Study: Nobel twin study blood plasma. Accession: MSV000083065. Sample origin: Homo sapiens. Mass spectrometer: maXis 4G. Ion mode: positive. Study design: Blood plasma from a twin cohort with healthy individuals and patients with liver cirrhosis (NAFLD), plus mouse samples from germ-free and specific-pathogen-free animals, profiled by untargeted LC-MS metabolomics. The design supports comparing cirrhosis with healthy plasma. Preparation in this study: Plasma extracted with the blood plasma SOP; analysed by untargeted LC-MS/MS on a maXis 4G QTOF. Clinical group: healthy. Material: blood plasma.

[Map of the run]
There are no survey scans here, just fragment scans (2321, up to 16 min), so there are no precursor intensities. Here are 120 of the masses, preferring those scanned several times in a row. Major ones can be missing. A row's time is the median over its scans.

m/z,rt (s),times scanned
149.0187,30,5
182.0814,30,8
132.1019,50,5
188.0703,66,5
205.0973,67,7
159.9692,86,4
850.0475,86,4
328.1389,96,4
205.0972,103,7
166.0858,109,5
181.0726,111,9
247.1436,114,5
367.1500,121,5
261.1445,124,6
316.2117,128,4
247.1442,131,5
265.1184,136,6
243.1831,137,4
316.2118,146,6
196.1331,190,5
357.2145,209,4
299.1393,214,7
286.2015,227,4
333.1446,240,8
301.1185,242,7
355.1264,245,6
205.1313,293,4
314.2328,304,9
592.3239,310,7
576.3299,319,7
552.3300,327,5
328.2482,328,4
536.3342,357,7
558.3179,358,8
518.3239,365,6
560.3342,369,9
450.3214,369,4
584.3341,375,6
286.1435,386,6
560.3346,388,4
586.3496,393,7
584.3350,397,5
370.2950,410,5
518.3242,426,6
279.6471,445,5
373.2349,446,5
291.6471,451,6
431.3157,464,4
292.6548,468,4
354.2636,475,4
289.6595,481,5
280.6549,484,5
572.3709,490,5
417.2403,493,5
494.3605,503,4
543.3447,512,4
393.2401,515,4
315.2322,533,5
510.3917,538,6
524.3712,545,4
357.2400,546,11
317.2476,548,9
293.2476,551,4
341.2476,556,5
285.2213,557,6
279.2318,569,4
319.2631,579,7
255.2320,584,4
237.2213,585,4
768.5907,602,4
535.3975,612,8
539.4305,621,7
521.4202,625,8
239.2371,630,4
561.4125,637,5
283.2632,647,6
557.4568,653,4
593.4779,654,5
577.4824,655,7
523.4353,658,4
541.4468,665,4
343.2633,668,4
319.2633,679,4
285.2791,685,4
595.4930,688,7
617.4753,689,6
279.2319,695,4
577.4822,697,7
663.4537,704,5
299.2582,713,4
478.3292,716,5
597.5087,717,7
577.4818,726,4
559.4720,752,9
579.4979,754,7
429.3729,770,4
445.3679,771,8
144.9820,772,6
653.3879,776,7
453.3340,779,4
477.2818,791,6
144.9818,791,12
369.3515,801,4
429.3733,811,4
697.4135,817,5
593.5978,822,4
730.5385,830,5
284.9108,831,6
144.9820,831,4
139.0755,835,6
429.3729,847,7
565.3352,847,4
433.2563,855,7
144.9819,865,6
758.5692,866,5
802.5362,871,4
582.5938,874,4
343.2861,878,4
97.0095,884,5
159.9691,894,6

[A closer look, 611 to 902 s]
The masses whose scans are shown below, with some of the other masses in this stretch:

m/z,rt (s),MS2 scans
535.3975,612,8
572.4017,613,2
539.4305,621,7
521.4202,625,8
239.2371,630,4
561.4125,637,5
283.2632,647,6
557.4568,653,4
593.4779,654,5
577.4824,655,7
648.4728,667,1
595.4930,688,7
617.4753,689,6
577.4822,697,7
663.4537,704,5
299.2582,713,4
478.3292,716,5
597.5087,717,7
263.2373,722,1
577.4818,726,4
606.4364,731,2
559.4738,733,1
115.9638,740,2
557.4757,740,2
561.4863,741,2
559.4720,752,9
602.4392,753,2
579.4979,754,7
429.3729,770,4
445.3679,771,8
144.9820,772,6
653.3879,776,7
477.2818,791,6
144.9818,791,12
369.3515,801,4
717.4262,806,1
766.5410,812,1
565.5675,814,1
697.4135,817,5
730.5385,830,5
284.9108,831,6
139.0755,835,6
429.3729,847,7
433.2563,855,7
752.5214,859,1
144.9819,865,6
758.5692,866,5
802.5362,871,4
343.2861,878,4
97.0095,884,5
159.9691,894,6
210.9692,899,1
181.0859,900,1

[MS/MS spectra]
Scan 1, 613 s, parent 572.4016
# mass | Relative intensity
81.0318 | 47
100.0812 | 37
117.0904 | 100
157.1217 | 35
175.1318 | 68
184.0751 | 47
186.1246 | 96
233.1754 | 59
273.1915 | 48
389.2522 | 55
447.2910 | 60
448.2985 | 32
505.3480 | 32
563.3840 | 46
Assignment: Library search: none. No confident formula. Low-mass fragments fit 157.1217 C9H17O2+, 117.0904 C6H13O2+.

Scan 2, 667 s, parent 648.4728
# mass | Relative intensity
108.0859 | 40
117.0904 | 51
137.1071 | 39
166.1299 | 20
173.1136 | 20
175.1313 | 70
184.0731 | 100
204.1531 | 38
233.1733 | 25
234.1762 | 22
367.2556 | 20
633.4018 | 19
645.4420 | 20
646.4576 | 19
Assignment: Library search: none. No confident formula. Low-mass fragments fit 137.1071 C8H13N2+.

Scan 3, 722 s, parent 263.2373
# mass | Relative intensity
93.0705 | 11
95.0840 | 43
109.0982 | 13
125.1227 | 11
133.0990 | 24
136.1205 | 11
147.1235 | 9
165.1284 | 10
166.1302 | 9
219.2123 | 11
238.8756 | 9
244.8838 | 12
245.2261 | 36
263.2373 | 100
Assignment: The ion is C18H31O+. This scan alone may not settle the call.

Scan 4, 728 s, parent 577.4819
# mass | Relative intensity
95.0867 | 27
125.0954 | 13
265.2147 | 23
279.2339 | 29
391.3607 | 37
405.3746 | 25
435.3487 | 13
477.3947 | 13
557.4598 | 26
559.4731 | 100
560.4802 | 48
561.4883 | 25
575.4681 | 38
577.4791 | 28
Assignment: Ion formula probably C36H65O5+.

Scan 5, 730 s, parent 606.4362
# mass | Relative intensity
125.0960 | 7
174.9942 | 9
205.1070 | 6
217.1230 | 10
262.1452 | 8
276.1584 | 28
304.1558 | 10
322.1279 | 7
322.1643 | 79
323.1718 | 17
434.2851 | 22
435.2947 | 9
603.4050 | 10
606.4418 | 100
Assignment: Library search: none. No confident formula. Low-mass fragments fit 125.0960 C8H13O+.

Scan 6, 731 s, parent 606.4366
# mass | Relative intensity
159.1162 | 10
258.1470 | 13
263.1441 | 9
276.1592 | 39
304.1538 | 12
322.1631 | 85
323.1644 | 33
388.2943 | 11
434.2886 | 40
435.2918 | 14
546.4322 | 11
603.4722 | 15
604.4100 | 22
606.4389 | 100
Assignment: Ion formula probably C35H60NO7+.

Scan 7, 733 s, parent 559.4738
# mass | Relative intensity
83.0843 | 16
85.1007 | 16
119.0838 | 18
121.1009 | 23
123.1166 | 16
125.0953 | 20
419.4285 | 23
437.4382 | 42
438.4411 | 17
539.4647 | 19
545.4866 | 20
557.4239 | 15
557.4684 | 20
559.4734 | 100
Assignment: Ion formula probably C36H63O4+. This scan alone may not settle the call.

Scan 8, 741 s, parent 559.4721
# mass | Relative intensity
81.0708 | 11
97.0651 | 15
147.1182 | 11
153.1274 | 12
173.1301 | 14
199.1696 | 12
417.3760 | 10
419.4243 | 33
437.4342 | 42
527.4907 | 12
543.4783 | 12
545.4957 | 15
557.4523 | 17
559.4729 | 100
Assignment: Ion formula probably C36H63O4+.

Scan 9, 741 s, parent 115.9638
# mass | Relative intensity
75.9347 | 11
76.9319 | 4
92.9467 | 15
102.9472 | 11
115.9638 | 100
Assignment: Reads as inorganic or metal-containing ion. Estimated probability 0.80.

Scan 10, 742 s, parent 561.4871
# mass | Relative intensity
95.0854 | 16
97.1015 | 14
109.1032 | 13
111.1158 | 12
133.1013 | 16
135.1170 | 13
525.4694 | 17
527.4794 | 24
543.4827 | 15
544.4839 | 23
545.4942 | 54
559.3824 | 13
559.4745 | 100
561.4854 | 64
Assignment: Ion formula probably C36H65O4+.

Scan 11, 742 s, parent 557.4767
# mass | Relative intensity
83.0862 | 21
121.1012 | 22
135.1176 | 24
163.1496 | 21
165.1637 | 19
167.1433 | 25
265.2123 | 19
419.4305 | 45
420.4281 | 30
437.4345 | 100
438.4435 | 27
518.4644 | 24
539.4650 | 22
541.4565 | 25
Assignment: Ion formula probably C33H65O6+.

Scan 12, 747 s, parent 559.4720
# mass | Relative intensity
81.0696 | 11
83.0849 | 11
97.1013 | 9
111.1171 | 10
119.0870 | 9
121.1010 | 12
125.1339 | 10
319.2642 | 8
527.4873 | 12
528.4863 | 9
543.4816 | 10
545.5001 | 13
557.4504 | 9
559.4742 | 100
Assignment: Ion formula probably C36H63O4+.

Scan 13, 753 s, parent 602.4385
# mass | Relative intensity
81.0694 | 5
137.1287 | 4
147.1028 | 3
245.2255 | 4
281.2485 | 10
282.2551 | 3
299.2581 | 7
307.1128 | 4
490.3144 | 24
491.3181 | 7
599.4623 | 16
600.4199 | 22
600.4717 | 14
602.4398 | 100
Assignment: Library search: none. No confident formula. Low-mass fragments fit 81.0694 C6H9+.

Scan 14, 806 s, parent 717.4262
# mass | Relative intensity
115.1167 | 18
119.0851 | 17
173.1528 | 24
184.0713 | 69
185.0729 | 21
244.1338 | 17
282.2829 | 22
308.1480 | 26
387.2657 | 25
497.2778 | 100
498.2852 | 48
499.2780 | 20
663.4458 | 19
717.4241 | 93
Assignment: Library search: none. No confident formula. Low-mass fragments fit 119.0851 C9H11+.

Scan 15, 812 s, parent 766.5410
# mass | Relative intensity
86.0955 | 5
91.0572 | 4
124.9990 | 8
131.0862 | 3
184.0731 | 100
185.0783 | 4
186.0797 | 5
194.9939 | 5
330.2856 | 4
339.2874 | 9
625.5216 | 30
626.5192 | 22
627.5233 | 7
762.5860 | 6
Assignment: The ion is C43H77NO8P+. Estimated probability 0.92. Likely class: Glycerophospholipids. This scan alone may not settle the call.
Fragment ions: 184.0731 = C5H15NO4P+; 124.9990 = C2H6O4P+; 86.0955 = C5H12N+

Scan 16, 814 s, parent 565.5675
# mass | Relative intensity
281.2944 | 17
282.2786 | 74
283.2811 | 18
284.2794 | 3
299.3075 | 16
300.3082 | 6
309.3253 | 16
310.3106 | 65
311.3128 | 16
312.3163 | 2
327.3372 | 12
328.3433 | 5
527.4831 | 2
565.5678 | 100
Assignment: [M+H]+ of C36H72N2O2; probably N-[2-(hexadecanoylamino)ethyl]octadecanamide, CCCCCCCCCCCCCCCCCC(=O)NCCNC(=O)CCCCCCCCCCCCCCC or a near isomer. Estimated probability 0.72.
Fragment ions: 327.3372 = C20H43N2O+; 310.3106 = C20H40NO+; 309.3253 = C20H41N2+; 282.2786 = C18H36NO+; 281.2944 = C18H37N2+

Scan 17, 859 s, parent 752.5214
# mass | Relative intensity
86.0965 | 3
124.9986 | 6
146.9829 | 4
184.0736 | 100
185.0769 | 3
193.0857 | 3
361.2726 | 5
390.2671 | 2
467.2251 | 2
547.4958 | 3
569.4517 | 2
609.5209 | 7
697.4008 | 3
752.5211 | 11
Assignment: Likely formula C42H74NO8P ([M+H]+, ion C42H75NO8P+). Estimated probability 0.81. Likely class: Glycerophospholipids.
Fragment ions: 752.5211 = C42H75NO8P+ (precursor); 361.2726 = C23H37O3+; 184.0736 = C5H15NO4P+

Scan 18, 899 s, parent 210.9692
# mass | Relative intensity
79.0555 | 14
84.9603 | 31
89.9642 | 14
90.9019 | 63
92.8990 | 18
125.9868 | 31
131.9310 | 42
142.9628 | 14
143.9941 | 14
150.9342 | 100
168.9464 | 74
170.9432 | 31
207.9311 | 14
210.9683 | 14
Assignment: Reads as inorganic or metal-containing ion. Estimated probability 0.65.

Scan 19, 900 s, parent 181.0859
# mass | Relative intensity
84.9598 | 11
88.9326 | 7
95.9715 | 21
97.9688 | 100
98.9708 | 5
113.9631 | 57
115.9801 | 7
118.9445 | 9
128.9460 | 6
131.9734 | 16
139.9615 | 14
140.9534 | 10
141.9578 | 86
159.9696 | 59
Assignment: Reads as inorganic or metal-containing ion. Estimated probability 0.80.

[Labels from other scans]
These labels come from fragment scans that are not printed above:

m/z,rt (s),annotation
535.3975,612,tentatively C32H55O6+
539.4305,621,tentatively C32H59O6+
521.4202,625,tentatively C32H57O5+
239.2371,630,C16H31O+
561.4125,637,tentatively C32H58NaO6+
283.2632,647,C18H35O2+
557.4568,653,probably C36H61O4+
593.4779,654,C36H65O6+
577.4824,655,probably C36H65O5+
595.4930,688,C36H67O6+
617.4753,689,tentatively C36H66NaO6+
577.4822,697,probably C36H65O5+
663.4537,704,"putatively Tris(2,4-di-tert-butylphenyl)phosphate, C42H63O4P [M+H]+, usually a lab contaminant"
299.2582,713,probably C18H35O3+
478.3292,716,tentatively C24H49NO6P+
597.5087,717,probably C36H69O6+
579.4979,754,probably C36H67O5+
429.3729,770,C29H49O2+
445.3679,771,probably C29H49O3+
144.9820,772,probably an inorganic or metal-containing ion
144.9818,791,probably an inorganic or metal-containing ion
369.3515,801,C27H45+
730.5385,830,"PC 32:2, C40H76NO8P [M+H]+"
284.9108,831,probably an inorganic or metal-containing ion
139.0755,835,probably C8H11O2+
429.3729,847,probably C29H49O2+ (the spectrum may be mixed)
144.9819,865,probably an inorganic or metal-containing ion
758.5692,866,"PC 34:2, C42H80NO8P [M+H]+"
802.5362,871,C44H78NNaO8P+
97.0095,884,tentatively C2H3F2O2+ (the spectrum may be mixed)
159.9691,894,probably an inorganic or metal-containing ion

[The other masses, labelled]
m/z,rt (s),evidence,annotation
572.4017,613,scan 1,no label
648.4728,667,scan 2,no label
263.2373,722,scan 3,probably C18H31O+
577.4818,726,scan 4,tentatively C36H65O5+
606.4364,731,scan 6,tentatively C35H60NO7+
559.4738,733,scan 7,tentatively C36H63O4+
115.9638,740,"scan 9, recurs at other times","probably an inorganic or metal-containing ion (perhaps background, or a peak's tail)"
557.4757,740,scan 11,tentatively C33H65O6+
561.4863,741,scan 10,tentatively C36H65O4+
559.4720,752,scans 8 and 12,tentatively C36H63O4+
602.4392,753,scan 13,no label
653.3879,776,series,"probably an ethoxylated polymer, one of a series 44.026 Da apart in neutral mass"
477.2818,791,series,"probably an ethoxylated polymer, one of a series 44.026 Da apart in neutral mass"
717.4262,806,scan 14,no label
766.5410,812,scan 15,probably C43H77NO8P+
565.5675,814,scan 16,"likely N-[2-(hexadecanoylamino)ethyl]octadecanamide or an isomer, C36H72N2O2 [M+H]+, usually a lab contaminant"
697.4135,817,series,"probably an ethoxylated polymer, one of a series 44.026 Da apart in neutral mass"
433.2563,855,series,"probably an ethoxylated polymer, one of a series 44.026 Da apart in neutral mass"
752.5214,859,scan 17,probably C42H74NO8P [M+H]+
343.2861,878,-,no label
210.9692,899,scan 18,probably an inorganic or metal-containing ion
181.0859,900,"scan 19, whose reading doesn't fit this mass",no label